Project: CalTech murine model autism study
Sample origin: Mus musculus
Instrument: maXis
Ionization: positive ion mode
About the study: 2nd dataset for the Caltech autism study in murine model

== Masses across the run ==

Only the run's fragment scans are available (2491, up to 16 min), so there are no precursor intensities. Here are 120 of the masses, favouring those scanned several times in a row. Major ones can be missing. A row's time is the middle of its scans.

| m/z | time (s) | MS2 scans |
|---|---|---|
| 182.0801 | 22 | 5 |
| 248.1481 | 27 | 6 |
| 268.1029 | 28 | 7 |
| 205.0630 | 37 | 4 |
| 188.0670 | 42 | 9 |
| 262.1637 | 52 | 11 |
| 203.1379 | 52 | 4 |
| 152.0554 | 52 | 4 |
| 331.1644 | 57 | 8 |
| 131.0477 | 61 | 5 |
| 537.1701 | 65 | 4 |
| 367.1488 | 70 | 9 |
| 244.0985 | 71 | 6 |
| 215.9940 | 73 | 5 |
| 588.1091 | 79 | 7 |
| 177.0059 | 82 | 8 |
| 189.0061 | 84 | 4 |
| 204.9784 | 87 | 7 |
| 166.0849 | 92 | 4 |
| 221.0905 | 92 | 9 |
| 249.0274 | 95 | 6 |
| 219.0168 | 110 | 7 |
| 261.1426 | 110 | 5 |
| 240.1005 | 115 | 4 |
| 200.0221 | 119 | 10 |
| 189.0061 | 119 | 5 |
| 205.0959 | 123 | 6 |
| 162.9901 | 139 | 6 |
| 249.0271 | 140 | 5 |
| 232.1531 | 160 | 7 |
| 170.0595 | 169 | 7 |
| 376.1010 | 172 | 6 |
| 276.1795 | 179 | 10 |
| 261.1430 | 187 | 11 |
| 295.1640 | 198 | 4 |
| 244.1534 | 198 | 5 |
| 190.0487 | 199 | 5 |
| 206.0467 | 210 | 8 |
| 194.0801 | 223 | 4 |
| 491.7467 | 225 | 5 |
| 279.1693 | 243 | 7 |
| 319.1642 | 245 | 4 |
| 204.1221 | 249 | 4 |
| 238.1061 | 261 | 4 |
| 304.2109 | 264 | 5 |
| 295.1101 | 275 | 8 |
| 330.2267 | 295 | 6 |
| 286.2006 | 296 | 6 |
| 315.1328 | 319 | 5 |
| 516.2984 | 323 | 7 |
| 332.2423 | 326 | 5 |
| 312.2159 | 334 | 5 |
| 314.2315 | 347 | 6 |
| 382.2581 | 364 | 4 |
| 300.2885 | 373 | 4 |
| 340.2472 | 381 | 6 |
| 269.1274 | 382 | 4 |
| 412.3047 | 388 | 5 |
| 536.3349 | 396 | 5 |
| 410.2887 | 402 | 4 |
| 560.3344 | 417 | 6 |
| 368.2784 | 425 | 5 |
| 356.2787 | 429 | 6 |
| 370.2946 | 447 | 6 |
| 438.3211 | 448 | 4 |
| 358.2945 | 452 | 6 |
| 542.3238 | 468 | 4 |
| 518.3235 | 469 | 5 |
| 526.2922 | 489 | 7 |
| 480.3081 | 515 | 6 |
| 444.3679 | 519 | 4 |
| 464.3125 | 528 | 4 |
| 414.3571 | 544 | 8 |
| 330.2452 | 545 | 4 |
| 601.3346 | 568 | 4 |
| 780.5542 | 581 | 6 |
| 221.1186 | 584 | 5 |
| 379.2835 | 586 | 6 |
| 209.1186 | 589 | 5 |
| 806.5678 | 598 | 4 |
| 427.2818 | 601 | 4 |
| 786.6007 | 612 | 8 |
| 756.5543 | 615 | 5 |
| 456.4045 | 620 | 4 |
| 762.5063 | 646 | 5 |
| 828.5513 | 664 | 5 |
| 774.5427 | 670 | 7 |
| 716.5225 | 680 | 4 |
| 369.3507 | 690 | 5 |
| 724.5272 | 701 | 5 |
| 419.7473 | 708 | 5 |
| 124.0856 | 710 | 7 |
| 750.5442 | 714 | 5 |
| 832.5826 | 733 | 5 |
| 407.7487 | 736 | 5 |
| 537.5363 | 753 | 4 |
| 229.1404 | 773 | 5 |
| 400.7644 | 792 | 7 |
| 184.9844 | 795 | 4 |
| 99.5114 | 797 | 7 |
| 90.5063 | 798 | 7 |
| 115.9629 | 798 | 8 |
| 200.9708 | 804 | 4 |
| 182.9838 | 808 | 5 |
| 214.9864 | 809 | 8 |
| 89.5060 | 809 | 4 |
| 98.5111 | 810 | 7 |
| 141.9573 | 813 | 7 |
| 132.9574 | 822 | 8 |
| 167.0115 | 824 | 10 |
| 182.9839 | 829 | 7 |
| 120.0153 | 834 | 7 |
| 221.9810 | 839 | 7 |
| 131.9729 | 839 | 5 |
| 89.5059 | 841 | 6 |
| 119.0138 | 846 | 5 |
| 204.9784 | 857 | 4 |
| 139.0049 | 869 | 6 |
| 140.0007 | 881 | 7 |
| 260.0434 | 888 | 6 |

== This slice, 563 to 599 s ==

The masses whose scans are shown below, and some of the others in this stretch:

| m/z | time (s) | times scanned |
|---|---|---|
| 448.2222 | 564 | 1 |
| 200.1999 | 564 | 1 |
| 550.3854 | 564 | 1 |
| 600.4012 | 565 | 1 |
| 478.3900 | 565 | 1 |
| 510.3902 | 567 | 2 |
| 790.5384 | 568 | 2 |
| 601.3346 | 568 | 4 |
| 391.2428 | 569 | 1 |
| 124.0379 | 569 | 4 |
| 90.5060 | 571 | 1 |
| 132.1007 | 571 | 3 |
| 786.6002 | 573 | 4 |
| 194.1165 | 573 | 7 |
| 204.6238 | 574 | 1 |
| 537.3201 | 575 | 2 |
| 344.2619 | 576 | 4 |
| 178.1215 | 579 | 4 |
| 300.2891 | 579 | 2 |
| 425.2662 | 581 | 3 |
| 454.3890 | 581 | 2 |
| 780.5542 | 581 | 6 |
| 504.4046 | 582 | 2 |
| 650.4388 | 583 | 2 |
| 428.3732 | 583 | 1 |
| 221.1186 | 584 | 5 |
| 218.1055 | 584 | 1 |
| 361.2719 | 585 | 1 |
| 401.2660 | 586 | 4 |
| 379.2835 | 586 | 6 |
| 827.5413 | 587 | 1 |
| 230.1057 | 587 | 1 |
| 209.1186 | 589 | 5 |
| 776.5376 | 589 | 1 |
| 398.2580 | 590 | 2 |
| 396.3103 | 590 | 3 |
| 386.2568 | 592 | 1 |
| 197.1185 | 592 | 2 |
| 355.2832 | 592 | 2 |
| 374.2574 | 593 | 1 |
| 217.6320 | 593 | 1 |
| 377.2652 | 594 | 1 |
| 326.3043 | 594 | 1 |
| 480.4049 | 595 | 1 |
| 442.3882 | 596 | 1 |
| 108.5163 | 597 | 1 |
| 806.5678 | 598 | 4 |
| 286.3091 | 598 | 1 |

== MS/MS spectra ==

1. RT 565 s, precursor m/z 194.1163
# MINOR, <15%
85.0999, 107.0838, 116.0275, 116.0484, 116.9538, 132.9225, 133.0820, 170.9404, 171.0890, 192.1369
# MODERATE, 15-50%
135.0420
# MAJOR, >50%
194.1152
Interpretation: Ion formula probably C11H16NO2+.
Structure candidates for C11H15NO2 [M+H]+, most likely first:
  1,3-Benzodioxolylbutanamine, CCC(N)Cc1ccc2c(c1)OCO2: 12%
  something else: 88%
Assigned peaks:
  m/z 194.1152 C11H16NO2+ (precursor)
  m/z 135.0420 C8H7O2+
  m/z 116.0484 C8H6N+
  m/z 107.0838 C8H11+
  m/z 85.0999 C6H13+

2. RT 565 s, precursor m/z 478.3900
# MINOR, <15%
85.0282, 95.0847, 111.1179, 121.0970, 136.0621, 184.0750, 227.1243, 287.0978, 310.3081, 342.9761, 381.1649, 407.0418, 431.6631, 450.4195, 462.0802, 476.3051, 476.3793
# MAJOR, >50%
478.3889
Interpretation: Ion formula probably C29H52NO4+. A better scan would help confirm this.

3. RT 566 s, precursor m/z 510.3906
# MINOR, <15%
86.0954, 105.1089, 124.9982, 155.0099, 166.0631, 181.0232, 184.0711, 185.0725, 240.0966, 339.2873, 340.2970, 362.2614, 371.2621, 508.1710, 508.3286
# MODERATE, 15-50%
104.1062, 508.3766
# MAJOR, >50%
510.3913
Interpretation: Ion C26H57NO6P+, likely [M+H]+ of C26H56NO6P; structure open. Likely class: Glycerophospholipids.
Assigned peaks:
  m/z 510.3913 C26H57NO6P+ (precursor)
  m/z 240.0966 C8H19NO5P+
  m/z 184.0711 C5H15NO4P+
  m/z 155.0099 C3H8O5P+
  m/z 124.9982 C2H6O4P+
  m/z 104.1062 C5H14NO+
  m/z 86.0954 C5H12N+

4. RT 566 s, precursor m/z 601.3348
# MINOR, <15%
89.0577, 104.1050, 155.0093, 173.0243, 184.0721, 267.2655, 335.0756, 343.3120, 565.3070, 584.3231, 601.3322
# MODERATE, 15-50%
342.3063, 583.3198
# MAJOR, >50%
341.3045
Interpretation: Lipid LPI 18:0 (C27H53O12P, [M+H]+); chains and positions are not fixed.
Assigned peaks:
  m/z 601.3322 C27H54O12P+ (precursor)
  m/z 583.3198 C27H52O11P+
  m/z 341.3045 C21H41O3+
  m/z 155.0093 C3H8O5P+

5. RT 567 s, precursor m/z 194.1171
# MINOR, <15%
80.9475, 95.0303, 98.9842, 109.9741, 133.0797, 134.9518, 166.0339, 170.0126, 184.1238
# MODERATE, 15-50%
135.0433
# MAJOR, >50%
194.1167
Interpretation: Ion formula probably C11H16NO2+.

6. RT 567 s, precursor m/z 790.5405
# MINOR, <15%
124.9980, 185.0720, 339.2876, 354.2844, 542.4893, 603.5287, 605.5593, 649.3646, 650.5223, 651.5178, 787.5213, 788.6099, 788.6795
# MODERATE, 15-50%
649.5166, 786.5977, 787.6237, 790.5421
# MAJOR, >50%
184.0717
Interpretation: Composition C45H77NO8P+; not identified further. Likely class: Glycerophospholipids.
Assigned peaks:
  m/z 790.5421 C45H77NO8P+ (precursor)
  m/z 649.5166 C43H69O4+
  m/z 605.5593 C43H73O+
  m/z 184.0717 C5H15NO4P+

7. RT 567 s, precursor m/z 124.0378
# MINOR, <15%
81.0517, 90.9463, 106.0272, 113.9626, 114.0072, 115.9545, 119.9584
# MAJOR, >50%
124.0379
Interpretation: Composition C6H6NO2+; not identified further. A better scan would help confirm this.

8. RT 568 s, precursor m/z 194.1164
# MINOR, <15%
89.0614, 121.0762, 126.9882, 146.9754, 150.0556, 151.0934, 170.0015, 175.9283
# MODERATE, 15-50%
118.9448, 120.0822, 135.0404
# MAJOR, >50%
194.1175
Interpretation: Ion formula probably C11H16NO2+. A better scan would help confirm this.

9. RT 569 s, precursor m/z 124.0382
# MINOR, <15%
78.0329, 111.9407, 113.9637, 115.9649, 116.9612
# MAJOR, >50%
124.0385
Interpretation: Ion formula probably C6H6NO2+.

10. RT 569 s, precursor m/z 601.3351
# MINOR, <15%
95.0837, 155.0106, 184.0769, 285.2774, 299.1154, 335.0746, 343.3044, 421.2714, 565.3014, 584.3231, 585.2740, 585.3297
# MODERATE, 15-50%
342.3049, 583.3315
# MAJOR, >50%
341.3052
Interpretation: Lipid LPI 18:0 (C27H53O12P, [M+H]+); chains and positions are not fixed.
Assigned peaks:
  m/z 341.3052 C21H41O3+

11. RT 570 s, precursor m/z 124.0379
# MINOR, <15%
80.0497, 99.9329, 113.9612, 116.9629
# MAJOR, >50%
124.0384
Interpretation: Composition C6H6NO2+; not identified further. A better scan would help confirm this.

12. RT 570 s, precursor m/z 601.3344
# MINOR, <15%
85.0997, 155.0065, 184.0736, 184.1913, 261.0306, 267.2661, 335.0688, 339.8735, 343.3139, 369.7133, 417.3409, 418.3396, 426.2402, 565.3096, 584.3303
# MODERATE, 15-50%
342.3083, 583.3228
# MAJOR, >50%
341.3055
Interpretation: Probably LPI 18:0, C27H53O12P, as [M+H]+.
Assigned peaks:
  m/z 583.3228 C27H52O11P+
  m/z 565.3096 C27H50O10P+
  m/z 341.3055 C21H41O3+
  m/z 335.0688 C9H20O11P+
  m/z 85.0997 C6H13+

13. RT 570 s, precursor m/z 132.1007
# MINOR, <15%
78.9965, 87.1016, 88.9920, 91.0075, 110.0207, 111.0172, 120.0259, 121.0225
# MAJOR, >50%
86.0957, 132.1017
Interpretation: [M+H]+ of C6H13NO2; a weak lead is Leucine, CC(C)CC(N)C(=O)O or something close to it. A better scan would help confirm this.
Assigned peaks:
  m/z 132.1017 C6H14NO2+ (precursor)
  m/z 86.0957 C5H12N+

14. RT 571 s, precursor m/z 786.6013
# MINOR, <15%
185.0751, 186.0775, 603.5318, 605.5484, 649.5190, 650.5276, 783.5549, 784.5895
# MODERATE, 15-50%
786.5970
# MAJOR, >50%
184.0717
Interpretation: Level 3: PC 36:2 | C44H84NO8P | [M+H]+.
Assigned peaks:
  m/z 786.5970 C44H85NO8P+ (precursor)
  m/z 649.5190 C43H69O4+
  m/z 184.0717 C5H15NO4P+

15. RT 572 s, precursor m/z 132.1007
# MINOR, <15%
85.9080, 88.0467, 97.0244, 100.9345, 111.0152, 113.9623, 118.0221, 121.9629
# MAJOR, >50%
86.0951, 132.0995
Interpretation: Ion C6H14NO2+, likely [M+H]+ of C6H13NO2; structure open. Likely class: Carboxylic acids and derivatives. A better scan would help confirm this.
Structure candidates for C6H13NO2 [M+H]+, most likely first:
  Leucine, CC(C)CC(N)C(=O)O: 23%
  Isoleucine, CCC(C)C(N)C(=O)O: 4%
  something else: 73%
Assigned peaks:
  m/z 132.0995 C6H14NO2+ (precursor)
  m/z 86.0951 C5H12N+

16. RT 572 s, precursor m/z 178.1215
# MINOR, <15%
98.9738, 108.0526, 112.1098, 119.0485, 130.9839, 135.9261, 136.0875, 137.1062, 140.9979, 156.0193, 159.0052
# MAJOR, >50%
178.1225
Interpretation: Ion formula probably C11H16NO+. A better scan would help confirm this.

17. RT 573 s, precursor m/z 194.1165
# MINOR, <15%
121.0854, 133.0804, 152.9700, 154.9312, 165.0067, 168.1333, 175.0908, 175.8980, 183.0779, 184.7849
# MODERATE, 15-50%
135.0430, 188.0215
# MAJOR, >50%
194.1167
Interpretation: Ion formula probably C11H16NO2+. A better scan would help confirm this.

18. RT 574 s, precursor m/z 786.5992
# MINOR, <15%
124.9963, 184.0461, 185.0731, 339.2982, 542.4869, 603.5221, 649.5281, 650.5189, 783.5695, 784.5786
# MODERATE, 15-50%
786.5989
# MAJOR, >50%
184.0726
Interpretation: [M+H]+ of PC 36:2, C44H84NO8P (rule-based lipid annotation).
Assigned peaks:
  m/z 786.5989 C44H85NO8P+ (precursor)
  m/z 650.5189 C39H73NO4P+
  m/z 649.5281 C40H74O4P+
  m/z 184.0726 C5H15NO4P+

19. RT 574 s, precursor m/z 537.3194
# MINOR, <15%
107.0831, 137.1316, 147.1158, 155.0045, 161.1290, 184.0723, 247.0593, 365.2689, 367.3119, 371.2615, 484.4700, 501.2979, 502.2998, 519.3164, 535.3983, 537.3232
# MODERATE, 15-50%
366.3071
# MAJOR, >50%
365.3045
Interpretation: Probably LPG 20:2, C26H49O9P, as [M+H]+.
Assigned peaks:
  m/z 501.2979 C26H46O7P+
  m/z 365.3045 C23H41O3+
  m/z 365.2689 C22H37O4+
  m/z 247.0593 C13H11O5+
  m/z 147.1158 C11H15+
  m/z 137.1316 C10H17+

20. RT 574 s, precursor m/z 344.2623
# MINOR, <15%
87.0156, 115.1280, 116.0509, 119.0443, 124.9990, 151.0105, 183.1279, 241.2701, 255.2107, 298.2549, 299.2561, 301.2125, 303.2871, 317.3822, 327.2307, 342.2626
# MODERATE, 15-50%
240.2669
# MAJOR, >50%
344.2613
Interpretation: Ion formula probably C19H38NO2S+. A better scan would help confirm this.

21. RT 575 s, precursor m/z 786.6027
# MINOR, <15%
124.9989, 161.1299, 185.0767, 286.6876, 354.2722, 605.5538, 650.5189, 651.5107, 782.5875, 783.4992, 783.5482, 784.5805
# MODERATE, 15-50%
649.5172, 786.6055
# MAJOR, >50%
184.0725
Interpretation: Level 3: PC 36:2 | C44H84NO8P | [M+H]+.
Assigned peaks:
  m/z 184.0725 C5H15NO4P+

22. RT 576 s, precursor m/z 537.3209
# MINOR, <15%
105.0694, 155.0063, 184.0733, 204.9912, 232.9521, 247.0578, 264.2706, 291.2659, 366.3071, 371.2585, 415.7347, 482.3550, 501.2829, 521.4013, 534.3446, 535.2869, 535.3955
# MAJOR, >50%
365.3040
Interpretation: A weak lead: LPG 20:2, C26H49O9P, [M+H]+. A better scan would help confirm this.
Assigned peaks:
  m/z 371.2585 C24H35O3+
  m/z 365.3040 C23H41O3+
  m/z 291.2659 C20H35O+
  m/z 105.0694 C8H9+

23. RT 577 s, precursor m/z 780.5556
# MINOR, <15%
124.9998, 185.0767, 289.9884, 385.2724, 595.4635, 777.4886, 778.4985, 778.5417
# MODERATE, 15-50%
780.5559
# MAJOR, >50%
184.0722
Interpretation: PC 36:5, C44H78NO8P, [M+H]+; phosphatidylcholine by its class-specific fragments. Sum composition; the individual chains are not resolved.
Assigned peaks:
  m/z 780.5559 C44H79NO8P+ (precursor)
  m/z 184.0722 C5H15NO4P+

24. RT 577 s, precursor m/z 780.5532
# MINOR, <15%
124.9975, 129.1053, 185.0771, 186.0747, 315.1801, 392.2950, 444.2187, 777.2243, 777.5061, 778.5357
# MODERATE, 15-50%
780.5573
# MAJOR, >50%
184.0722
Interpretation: phosphatidylcholine; PC 36:5; C44H78NO8P; [M+H]+.
Assigned peaks:
  m/z 780.5573 C44H79NO8P+ (precursor)
  m/z 184.0722 C5H15NO4P+

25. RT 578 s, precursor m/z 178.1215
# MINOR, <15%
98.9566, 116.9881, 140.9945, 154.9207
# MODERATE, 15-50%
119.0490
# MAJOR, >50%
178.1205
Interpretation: Ion formula probably C11H16NO+.

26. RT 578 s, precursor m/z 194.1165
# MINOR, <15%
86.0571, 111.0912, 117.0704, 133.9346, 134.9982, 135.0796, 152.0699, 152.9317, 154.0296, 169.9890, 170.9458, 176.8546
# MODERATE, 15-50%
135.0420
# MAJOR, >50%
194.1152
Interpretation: Ion C11H16NO2+, likely [M+H]+ of C11H15NO2; structure open.

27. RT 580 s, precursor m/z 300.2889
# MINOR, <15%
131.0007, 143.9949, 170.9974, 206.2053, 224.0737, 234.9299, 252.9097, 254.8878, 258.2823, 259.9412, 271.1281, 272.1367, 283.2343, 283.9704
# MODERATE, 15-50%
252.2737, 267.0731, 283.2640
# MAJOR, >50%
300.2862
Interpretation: Composition C18H38NO2+; not identified further. Much of the strong signal is not assigned to this ion.

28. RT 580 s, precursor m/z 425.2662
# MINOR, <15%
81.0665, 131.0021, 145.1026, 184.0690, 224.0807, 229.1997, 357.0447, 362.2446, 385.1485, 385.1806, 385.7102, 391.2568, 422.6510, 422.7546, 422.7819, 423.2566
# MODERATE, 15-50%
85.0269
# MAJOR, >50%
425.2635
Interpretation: Ion formula probably C20H42O7P+. This spectrum alone may not be enough to confirm it.

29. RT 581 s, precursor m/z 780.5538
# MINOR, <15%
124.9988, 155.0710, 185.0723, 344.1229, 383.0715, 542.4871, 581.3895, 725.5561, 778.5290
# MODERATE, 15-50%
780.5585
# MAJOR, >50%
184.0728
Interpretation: Level 3: PC 36:5 | C44H78NO8P | [M+H]+.
Assigned peaks:
  m/z 184.0728 C5H15NO4P+
  m/z 124.9988 C2H6O4P+

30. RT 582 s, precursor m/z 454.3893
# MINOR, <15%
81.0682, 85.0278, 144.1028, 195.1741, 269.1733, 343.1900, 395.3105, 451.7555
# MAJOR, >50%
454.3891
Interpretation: Composition C27H52NO4+; not identified further. Likely class: Fatty Acyls.
Assigned peaks:
  m/z 454.3891 C27H52NO4+ (precursor)
  m/z 395.3105 C24H43O4+
  m/z 269.1733 C15H25O4+
  m/z 195.1741 C13H23O+
  m/z 85.0278 C4H5O2+

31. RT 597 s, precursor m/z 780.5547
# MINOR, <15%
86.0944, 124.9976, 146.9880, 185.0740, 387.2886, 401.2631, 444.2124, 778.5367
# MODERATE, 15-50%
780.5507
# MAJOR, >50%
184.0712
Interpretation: PC 36:5, C44H78NO8P, [M+H]+; phosphatidylcholine by its class-specific fragments. Sum composition; the individual chains are not resolved.
Assigned peaks:
  m/z 780.5507 C44H79NO8P+ (precursor)
  m/z 184.0712 C5H15NO4P+

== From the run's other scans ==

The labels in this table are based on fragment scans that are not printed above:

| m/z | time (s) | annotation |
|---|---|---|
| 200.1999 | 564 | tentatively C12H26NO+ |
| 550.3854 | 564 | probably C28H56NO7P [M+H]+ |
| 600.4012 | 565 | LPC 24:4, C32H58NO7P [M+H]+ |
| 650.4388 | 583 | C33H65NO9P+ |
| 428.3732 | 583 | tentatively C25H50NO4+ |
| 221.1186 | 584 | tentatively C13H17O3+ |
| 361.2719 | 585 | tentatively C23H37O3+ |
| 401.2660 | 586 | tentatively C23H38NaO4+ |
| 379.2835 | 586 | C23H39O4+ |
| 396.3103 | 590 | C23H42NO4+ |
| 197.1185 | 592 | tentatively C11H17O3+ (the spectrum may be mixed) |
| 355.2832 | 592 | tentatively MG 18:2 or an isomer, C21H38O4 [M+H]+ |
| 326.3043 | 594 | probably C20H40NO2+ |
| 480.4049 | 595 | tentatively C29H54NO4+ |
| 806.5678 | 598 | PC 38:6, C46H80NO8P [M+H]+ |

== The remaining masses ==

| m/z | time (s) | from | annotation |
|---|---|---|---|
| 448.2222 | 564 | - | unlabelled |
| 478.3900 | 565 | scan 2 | tentatively C29H52NO4+ |
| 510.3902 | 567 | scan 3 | probably C26H56NO6P [M+H]+ |
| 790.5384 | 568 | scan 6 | C45H77NO8P+ |
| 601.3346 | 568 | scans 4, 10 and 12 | LPI 18:0, C27H53O12P [M+H]+ |
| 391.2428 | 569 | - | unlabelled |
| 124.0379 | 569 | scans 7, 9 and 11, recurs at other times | probably C6H6NO2+ (perhaps background, or a peak's tail) |
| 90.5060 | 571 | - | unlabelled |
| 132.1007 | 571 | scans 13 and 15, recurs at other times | tentatively Leucine or an isomer, C6H13NO2 [M+H]+ (perhaps background, or a peak's tail) |
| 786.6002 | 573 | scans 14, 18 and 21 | PC 36:2, C44H84NO8P [M+H]+ |
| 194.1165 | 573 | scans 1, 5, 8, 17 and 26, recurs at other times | probably C11H15NO2 [M+H]+ (perhaps background, or a peak's tail) |
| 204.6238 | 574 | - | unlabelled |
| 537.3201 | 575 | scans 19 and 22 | likely LPG 20:2, C26H49O9P [M+H]+ |
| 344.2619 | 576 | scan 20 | tentatively C19H38NO2S+ |
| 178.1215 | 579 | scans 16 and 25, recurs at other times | tentatively C11H16NO+ (perhaps background, or a peak's tail) |
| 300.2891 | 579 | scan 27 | probably C18H38NO2+ (the spectrum may be mixed) |
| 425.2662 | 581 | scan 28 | tentatively C20H42O7P+ |
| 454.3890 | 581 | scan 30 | C27H52NO4+ |
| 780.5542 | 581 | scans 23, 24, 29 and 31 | PC 36:5, C44H78NO8P [M+H]+ |
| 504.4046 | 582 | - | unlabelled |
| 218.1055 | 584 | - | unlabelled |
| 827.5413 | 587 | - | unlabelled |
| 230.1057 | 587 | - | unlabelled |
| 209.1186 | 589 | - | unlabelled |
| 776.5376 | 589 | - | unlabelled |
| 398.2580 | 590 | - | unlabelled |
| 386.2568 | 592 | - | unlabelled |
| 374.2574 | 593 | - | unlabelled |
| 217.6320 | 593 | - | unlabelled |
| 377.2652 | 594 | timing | probably [M+Na]+ of the molecule that gives 355.2832 (tentatively MG 18:2 or an isomer) |
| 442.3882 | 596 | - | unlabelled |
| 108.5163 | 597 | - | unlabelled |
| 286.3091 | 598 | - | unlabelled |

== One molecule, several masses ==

- At 592 s, 2 masses probably come from one molecule, tentatively MG 18:2 or an isomer (C21H38O4): 355.2832 [M+H]+ and 377.2652 [M+Na]+.